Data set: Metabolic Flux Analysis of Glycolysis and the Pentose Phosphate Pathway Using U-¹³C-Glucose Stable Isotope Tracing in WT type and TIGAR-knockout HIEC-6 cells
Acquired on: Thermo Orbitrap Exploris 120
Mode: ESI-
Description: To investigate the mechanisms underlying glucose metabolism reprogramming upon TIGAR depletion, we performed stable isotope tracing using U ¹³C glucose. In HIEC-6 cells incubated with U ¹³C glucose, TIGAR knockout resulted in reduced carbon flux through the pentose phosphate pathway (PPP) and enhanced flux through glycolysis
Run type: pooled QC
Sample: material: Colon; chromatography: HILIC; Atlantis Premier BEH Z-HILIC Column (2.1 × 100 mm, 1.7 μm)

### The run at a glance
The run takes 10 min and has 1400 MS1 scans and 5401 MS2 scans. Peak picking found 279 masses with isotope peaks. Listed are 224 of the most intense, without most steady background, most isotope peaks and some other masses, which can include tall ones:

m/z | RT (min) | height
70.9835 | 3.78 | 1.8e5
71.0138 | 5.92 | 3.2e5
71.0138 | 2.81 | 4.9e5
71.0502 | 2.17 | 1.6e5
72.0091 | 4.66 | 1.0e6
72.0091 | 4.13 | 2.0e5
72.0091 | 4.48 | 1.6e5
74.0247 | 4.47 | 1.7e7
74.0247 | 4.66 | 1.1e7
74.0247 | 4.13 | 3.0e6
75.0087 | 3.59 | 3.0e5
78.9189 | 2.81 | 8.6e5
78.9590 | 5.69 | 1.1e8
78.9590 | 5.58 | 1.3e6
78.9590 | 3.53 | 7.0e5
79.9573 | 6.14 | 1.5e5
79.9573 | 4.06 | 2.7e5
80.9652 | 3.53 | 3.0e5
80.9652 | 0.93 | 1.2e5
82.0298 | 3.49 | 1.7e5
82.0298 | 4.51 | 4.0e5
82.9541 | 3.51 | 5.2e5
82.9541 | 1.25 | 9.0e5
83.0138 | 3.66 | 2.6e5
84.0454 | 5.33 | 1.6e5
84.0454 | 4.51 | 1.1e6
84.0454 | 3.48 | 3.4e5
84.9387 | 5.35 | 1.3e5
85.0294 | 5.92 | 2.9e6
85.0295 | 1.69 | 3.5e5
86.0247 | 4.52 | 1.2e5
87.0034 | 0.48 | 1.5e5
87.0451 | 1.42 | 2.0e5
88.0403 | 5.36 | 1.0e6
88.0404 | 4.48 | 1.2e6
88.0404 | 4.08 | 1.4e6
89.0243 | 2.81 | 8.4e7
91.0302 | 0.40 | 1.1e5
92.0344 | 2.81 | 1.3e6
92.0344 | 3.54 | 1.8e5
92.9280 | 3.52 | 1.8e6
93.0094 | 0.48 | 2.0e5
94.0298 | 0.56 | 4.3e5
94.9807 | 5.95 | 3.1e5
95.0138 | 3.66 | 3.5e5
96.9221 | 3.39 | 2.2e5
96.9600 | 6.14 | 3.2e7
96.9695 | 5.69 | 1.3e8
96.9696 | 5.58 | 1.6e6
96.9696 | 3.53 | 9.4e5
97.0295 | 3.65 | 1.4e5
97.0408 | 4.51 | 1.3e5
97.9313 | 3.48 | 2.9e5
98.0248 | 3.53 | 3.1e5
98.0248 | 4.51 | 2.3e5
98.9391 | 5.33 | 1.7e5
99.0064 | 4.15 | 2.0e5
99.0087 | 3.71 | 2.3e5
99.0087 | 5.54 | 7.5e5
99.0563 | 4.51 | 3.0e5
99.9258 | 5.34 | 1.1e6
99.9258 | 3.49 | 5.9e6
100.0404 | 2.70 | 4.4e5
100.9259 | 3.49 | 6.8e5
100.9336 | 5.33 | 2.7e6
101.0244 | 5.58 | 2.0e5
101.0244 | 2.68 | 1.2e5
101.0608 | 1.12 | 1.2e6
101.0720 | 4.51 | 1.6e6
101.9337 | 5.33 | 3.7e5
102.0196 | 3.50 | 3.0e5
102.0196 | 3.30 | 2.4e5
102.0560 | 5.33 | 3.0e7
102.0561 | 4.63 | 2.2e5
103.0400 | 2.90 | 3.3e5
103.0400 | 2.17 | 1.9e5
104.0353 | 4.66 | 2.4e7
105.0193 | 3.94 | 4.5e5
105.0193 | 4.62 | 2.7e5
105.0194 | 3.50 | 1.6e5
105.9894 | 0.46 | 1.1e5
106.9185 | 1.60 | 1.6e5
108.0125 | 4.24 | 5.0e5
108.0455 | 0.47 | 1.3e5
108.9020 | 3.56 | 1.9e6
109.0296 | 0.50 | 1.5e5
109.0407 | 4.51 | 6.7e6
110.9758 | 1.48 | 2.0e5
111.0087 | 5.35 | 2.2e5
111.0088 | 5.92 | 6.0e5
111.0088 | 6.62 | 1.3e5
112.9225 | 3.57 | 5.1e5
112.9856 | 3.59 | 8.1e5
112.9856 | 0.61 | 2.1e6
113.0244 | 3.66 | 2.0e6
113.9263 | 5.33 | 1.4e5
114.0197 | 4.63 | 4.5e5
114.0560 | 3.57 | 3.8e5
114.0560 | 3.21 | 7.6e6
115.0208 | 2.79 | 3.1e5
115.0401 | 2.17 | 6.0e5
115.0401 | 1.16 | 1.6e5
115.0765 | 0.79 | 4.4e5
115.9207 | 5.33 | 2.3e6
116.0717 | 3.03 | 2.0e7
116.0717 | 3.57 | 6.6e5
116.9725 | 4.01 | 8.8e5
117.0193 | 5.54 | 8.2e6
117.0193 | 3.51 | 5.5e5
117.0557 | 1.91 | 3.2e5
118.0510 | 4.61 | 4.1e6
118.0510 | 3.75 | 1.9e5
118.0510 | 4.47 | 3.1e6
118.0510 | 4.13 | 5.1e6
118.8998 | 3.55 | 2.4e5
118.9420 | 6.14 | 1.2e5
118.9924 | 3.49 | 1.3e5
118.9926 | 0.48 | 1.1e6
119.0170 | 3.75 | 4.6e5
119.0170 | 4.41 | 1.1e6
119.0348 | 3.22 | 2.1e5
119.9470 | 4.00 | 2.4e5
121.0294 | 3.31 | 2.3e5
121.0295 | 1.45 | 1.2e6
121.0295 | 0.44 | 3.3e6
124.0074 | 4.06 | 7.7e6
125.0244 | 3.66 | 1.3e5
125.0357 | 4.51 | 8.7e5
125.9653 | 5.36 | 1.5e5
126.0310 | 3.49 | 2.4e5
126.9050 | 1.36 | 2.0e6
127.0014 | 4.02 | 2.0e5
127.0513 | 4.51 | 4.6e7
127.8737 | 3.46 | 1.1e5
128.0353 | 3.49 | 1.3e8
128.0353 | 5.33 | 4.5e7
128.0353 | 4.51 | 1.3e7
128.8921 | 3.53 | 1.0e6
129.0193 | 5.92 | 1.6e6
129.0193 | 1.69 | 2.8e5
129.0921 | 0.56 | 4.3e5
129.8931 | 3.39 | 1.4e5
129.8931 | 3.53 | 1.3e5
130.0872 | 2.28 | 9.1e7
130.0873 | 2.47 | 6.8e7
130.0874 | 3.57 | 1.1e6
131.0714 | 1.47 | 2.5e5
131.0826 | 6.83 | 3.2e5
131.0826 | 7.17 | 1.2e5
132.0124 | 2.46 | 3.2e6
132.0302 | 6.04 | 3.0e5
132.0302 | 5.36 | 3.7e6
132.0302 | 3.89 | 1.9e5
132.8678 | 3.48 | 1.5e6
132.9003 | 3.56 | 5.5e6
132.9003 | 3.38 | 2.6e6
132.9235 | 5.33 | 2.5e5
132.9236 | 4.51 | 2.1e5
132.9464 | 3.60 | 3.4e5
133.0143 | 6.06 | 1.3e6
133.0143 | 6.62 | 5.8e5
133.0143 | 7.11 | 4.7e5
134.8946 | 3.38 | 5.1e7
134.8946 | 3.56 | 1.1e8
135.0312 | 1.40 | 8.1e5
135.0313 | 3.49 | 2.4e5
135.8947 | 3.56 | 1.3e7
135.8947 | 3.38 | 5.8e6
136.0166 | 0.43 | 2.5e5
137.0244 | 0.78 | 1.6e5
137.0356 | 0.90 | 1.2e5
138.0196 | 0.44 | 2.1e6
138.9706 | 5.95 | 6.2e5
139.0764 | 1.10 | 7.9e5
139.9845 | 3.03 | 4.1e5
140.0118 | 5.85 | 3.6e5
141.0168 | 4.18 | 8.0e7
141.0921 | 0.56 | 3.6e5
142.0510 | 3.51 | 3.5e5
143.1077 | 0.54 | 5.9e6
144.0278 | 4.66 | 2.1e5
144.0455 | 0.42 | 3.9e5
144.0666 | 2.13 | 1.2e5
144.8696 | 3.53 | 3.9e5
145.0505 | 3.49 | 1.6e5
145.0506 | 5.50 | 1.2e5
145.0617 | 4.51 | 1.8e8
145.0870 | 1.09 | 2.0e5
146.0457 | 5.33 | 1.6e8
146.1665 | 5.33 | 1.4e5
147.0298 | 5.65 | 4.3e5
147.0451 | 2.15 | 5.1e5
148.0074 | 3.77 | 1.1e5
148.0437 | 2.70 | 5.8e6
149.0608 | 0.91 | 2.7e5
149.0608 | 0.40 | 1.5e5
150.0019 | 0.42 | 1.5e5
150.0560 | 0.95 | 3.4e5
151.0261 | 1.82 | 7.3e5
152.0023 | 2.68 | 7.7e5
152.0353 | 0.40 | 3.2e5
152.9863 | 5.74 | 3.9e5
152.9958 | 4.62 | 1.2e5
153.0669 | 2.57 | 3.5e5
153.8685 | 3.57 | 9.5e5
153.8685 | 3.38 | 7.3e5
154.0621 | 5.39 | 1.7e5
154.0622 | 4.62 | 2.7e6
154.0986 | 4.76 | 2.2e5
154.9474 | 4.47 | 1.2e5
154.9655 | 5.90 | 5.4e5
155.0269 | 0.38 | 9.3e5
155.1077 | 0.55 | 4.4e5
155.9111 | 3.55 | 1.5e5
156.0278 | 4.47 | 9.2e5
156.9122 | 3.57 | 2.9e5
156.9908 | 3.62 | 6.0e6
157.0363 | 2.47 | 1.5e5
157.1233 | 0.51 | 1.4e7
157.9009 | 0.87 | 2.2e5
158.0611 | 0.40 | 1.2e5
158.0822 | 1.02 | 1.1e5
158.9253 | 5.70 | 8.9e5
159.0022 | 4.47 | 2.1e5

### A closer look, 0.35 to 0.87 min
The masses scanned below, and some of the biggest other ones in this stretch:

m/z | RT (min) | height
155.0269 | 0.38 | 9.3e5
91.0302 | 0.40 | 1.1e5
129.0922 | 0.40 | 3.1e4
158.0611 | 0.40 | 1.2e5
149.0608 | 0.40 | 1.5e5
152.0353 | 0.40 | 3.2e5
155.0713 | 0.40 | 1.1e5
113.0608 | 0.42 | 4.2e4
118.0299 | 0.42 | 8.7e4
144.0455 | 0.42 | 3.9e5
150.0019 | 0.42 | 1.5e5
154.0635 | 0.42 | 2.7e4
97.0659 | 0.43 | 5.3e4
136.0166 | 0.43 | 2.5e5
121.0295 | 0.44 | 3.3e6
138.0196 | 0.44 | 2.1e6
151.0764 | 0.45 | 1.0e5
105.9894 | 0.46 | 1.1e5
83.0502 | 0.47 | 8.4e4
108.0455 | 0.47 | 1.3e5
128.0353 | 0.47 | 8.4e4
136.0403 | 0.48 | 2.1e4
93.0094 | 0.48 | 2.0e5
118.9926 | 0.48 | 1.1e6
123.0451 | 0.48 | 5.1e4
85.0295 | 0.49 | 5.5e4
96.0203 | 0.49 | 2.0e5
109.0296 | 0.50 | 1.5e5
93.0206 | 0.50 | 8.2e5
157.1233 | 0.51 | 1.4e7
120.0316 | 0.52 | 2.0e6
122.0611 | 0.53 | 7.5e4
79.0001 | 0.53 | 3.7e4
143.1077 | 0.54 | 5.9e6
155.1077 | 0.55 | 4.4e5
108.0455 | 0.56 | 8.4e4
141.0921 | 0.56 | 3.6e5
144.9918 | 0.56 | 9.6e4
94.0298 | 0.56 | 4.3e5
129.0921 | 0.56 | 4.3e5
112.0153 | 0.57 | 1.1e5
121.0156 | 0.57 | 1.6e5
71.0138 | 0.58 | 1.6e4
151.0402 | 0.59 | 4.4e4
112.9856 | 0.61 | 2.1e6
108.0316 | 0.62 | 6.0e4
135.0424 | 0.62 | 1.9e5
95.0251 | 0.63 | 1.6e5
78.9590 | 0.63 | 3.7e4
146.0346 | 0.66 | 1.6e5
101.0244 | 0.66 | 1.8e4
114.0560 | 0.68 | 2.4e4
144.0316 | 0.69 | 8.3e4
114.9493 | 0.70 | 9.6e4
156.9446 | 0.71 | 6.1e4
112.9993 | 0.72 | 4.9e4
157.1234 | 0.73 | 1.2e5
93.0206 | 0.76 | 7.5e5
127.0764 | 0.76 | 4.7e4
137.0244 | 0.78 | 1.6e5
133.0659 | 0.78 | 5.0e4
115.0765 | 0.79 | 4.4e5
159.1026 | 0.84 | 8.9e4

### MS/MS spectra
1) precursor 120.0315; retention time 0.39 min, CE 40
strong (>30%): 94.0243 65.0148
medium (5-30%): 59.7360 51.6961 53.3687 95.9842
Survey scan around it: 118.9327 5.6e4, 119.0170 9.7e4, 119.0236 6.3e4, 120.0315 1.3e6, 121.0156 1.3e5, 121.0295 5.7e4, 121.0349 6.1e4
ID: Ion formula probably C4H2N5-. Some main peaks are unassigned, so the spectrum may be mixed.

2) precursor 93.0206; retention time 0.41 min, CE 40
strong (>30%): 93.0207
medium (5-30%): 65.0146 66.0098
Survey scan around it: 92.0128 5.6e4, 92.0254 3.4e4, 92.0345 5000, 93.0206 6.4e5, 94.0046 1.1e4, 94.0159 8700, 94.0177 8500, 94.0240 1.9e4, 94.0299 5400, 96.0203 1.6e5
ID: C3HN4-; most likely C3H2N4 as [M-H]-. No structure assigned.

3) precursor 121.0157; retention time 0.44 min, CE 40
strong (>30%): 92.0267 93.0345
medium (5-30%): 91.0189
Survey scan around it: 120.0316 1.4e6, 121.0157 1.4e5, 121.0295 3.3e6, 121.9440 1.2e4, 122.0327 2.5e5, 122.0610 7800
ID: Ion formula probably C4HN4O-. A better scan would help confirm this. The spectrum may be mixed.

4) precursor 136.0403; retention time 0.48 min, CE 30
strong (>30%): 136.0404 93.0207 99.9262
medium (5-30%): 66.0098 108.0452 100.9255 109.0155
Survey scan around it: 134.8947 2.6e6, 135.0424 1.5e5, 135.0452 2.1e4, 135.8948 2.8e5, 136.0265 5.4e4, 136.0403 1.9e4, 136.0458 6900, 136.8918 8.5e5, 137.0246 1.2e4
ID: C7H6NO2-; most likely C7H7NO2 as [M-H]-. No structure assigned. The spectrum may be mixed.

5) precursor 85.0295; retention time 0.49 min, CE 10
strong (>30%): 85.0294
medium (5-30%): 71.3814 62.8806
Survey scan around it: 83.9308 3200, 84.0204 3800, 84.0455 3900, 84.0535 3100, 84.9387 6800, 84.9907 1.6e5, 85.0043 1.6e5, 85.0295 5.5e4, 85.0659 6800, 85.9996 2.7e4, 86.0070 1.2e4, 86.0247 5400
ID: Ion formula probably C4H5O2-. Possibly formed in the source. The spectrum may be mixed.

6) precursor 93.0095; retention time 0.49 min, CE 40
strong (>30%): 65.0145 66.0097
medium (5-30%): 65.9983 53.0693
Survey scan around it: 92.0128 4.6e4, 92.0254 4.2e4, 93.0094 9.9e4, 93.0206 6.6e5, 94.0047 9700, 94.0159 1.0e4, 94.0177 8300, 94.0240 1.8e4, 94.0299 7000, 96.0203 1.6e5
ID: C4HN2O-; most likely C4H2N2O as [M-H]-. No structure assigned. Estimated probability 0.97.
Candidates for C4H2N2O [M-H]-, with the chance of each: 2-(hydroxymethylidene)propanedinitrile, N#CC(C#N)=CO (40%); not listed (60%)
Fragment ions: 65.0145: C3HN2- (CO lost); 65.9983: C3NO- (HCN lost)

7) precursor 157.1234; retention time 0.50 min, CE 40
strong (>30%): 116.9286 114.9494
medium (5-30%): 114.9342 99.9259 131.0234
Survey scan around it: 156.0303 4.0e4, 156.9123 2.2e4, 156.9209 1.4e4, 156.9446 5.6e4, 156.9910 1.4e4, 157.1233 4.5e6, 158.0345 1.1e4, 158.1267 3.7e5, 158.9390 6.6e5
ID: Composition C9H17O2-; not identified further. Some main peaks are unassigned, so the spectrum may be mixed.

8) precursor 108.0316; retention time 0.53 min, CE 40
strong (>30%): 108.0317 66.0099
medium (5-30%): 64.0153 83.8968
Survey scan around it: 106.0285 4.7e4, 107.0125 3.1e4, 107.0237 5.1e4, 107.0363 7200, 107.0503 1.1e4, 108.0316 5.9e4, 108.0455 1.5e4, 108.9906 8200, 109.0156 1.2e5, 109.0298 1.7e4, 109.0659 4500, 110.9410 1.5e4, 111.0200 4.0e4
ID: C3H2N5-; most likely C3H3N5 as [M-H]-. No structure assigned. Estimated probability 0.93.

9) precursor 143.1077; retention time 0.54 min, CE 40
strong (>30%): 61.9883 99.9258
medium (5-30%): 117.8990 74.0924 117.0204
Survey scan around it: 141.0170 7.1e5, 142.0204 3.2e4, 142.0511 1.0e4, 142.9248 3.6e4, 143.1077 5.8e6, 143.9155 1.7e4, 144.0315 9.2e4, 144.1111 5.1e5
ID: Ion formula probably C8H15O2-. Some main peaks are unassigned, so the spectrum may be mixed.

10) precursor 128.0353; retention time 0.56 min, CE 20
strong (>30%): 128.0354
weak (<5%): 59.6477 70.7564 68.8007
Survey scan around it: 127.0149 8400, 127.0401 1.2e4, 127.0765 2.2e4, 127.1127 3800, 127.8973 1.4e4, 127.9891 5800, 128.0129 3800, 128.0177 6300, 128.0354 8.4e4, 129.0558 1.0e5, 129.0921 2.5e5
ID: Composition C5H6NO3-; not identified further. A better scan would help confirm this.

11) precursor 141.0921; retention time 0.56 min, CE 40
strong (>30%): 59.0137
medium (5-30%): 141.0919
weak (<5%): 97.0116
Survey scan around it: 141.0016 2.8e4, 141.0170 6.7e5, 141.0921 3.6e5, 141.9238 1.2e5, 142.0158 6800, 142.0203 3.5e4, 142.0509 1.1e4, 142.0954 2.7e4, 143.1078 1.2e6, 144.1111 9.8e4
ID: C8H13O2-; most likely C8H14O2 as [M-H]-. No structure assigned. Estimated probability 0.90.
Fragment ions: 59.0137: C2H3O2- (C6H10 lost); 141.0919: C8H13O2- precursor

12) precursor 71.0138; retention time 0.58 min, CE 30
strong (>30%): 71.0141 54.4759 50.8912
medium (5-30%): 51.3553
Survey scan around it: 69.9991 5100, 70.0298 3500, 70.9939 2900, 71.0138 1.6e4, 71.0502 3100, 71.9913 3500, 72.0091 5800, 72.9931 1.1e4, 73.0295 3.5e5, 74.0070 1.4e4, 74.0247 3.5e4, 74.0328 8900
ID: Ion formula probably C3H3O2-. Possibly formed in the source. Some main peaks are unassigned, so the spectrum may be mixed.

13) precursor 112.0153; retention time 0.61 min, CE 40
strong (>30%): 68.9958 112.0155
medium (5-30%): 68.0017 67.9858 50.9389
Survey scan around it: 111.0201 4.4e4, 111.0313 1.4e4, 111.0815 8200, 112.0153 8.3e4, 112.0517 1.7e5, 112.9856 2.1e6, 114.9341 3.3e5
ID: Ion formula probably C3H2N3O2-. The spectrum may be mixed.

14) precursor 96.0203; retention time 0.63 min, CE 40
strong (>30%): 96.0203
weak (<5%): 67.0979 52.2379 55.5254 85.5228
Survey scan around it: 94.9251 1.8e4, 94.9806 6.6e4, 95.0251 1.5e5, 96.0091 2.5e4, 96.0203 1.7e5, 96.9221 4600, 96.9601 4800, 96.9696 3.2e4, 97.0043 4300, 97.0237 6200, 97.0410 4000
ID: Ion formula probably C3H2N3O-. A better scan would help confirm this.

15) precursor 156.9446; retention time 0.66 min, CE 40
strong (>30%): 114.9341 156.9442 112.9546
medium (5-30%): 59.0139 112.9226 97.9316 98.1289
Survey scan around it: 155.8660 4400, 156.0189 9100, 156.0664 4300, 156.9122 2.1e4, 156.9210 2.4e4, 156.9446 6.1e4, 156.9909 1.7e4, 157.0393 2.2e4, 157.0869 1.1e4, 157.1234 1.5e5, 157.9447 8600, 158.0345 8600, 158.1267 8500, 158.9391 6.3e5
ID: Probably not a sample metabolite as such: nickel adduct ion, NiC5H2NNa-. Estimated probability 0.86. The spectrum may be mixed.

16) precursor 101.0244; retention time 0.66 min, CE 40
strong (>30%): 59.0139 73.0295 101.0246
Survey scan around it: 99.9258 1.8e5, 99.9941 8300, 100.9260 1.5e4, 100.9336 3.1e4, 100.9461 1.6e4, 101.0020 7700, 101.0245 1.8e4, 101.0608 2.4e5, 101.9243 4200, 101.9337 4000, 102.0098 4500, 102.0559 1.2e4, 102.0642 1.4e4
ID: Composition C4H5O3-; not identified further. Estimated probability 1.00.
Fragment ions: 59.0139: C2H3O2- (C2H2O lost); 73.0295: C3H5O2- (CO lost); 101.0246: C4H5O3- precursor

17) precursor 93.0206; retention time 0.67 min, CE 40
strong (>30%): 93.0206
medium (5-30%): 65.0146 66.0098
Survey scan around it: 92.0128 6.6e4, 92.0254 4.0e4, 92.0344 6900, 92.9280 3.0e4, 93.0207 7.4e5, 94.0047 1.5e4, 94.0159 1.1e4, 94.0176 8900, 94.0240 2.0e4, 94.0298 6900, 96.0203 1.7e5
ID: C3HN4-; most likely C3H2N4 as [M-H]-. No structure assigned.

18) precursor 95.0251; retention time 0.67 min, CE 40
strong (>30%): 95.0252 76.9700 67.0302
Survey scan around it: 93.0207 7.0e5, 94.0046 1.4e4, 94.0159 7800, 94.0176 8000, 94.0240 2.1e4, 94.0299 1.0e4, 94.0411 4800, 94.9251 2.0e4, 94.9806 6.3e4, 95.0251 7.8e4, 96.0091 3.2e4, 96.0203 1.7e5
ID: C4H3N2O-; most likely C4H4N2O as [M-H]-. No structure assigned. The spectrum may be mixed.

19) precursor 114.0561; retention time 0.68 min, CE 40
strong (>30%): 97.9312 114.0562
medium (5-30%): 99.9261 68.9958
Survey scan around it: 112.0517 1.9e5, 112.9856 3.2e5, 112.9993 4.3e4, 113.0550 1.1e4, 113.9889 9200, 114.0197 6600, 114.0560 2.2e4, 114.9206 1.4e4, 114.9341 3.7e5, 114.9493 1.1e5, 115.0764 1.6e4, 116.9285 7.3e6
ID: Ion formula probably C5H8NO2-. Some main peaks are unassigned, so the spectrum may be mixed.

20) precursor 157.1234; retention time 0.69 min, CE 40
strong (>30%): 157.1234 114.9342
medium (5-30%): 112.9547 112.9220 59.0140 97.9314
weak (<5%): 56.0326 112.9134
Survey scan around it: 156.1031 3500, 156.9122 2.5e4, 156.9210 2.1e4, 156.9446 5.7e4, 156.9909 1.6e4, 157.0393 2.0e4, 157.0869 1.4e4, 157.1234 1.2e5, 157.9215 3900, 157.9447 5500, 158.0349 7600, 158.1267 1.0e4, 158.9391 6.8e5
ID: C9H17O2-; most likely C9H18O2 as [M-H]-. No structure assigned. The spectrum may be mixed.

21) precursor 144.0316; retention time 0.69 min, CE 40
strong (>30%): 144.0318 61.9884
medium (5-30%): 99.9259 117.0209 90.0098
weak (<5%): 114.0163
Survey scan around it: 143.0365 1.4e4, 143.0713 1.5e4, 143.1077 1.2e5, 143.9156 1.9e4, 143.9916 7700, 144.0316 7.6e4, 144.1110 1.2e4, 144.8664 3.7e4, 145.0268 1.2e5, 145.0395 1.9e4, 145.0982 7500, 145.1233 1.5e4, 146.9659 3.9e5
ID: Ion formula probably C6H2N5-.

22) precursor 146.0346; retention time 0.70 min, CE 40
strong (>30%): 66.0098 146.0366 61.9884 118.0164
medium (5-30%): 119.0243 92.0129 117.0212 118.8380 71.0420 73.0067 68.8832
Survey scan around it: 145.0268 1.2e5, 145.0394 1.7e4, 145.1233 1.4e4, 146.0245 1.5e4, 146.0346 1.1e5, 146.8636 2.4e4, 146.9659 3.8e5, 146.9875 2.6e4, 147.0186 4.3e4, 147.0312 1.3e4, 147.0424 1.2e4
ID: Ion formula probably C7H4N3O-. Estimated probability 0.68.

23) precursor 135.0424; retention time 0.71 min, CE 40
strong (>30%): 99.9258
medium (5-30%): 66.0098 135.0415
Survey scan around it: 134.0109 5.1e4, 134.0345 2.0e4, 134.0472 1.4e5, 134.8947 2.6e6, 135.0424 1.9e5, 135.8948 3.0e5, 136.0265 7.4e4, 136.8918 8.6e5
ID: Composition C4H3N6-; not identified further. A better scan would help confirm this. The spectrum may be mixed.

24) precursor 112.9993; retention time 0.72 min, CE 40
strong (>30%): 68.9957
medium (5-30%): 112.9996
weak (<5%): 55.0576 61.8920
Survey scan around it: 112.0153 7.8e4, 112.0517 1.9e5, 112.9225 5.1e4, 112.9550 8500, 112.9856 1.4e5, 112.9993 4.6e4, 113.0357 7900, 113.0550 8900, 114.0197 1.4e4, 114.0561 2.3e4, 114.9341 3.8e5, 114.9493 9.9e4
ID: C3HN2O3-; most likely C3H2N2O3 as [M-H]-. No structure assigned. Some main peaks are unassigned, so the spectrum may be mixed. The spectrum may be mixed.

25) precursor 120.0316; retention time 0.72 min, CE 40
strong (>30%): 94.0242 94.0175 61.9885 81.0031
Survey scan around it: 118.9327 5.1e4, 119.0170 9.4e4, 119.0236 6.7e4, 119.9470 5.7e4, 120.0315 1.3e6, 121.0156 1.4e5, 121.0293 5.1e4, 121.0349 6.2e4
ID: Ion formula probably C4H2N5-. Some main peaks are unassigned, so the spectrum may be mixed.

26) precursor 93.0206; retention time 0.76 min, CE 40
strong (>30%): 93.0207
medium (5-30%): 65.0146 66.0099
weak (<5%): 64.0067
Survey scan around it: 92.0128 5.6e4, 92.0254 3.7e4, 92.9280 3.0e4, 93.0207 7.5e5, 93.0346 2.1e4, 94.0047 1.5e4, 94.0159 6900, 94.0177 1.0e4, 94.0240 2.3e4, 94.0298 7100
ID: C3HN4-; most likely C3H2N4 as [M-H]-. No structure assigned.

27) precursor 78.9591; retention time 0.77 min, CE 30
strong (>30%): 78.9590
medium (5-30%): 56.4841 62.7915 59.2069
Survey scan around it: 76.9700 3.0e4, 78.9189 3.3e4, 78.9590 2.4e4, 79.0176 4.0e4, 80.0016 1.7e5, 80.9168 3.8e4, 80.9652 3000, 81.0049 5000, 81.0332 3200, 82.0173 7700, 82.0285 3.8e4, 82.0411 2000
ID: Ion formula probably O3P-. Possibly formed in the source. The spectrum may be mixed.

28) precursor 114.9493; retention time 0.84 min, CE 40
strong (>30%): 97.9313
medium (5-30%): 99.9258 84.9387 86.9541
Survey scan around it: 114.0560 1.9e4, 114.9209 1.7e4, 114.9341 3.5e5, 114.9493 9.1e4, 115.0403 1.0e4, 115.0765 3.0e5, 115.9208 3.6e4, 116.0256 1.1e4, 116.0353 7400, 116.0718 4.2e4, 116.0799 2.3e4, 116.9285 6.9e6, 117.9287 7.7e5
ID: Likely inorganic or metal-containing ion. Estimated probability 0.80. The spectrum may be mixed.

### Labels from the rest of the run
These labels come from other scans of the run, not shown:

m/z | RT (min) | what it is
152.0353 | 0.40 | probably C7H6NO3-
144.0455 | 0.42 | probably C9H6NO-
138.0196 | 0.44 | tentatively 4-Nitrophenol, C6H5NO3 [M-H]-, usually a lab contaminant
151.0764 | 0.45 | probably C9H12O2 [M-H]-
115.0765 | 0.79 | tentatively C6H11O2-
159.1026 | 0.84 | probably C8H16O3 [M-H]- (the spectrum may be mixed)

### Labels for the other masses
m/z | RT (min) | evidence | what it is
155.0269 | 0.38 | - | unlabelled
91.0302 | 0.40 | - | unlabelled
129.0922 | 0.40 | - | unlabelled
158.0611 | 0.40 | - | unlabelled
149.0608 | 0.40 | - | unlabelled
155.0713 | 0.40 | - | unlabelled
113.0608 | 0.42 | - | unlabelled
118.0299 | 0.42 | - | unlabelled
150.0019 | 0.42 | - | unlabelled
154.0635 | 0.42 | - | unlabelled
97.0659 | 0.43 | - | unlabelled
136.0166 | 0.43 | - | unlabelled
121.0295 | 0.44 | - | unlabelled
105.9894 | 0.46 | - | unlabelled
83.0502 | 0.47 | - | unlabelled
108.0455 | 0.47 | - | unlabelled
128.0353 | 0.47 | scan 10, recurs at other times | probably C5H6NO3- (perhaps background, or a peak's tail)
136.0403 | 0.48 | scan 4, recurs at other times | probably C7H7NO2 [M-H]- (the spectrum may be mixed) (perhaps background, or a peak's tail)
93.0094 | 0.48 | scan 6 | probably C4H2N2O [M-H]-
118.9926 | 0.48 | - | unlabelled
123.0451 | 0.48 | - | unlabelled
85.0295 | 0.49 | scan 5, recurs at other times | tentatively C4H5O2- (the spectrum may be mixed) (perhaps background, or a peak's tail)
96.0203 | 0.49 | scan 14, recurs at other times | tentatively C3H2N3O- (perhaps background, or a peak's tail)
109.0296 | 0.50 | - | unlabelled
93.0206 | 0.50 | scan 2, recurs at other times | probably C3H2N4 [M-H]- (perhaps background, or a peak's tail)
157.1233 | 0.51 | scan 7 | probably C9H17O2- (the spectrum may be mixed)
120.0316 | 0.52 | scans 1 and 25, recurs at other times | tentatively C4H2N5- (the spectrum may be mixed) (perhaps background, or a peak's tail)
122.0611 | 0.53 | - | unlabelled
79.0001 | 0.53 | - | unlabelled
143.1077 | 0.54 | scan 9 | tentatively C8H15O2- (the spectrum may be mixed)
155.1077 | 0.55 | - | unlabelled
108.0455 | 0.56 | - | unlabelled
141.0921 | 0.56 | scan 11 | probably C8H14O2 [M-H]-
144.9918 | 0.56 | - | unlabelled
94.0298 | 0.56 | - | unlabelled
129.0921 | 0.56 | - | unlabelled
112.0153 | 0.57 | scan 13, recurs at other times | tentatively C3H2N3O2- (the spectrum may be mixed) (perhaps background, or a peak's tail)
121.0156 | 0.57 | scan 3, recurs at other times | tentatively C4HN4O- (the spectrum may be mixed) (perhaps background, or a peak's tail)
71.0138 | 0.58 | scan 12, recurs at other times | tentatively C3H3O2- (the spectrum may be mixed) (perhaps background, or a peak's tail)
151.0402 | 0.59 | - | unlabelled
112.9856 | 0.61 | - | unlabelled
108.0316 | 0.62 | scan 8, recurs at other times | probably C3H3N5 [M-H]- (perhaps background, or a peak's tail)
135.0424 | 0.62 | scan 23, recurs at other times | probably C4H3N6- (the spectrum may be mixed) (perhaps background, or a peak's tail)
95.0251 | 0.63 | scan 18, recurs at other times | probably C4H4N2O [M-H]- (the spectrum may be mixed) (perhaps background, or a peak's tail)
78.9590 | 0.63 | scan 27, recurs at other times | tentatively O3P- (the spectrum may be mixed) (perhaps background, or a peak's tail)
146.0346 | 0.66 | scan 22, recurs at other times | tentatively C7H4N3O- (perhaps background, or a peak's tail)
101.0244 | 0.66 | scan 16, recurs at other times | C4H5O3- (perhaps background, or a peak's tail)
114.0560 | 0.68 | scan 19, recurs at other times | tentatively C5H8NO2- (the spectrum may be mixed) (perhaps background, or a peak's tail)
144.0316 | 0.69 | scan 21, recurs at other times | tentatively C6H2N5- (perhaps background, or a peak's tail)
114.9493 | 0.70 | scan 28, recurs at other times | probably an inorganic or metal-containing ion (perhaps background, or a peak's tail)
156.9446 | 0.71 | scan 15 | probably a nickel adduct ion
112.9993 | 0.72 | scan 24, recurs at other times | probably C3H2N2O3 [M-H]- (the spectrum may be mixed) (perhaps background, or a peak's tail)
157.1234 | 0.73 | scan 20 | probably C9H18O2 [M-H]- (the spectrum may be mixed)
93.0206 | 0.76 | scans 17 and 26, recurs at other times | probably C3H2N4 [M-H]- (perhaps background, or a peak's tail)
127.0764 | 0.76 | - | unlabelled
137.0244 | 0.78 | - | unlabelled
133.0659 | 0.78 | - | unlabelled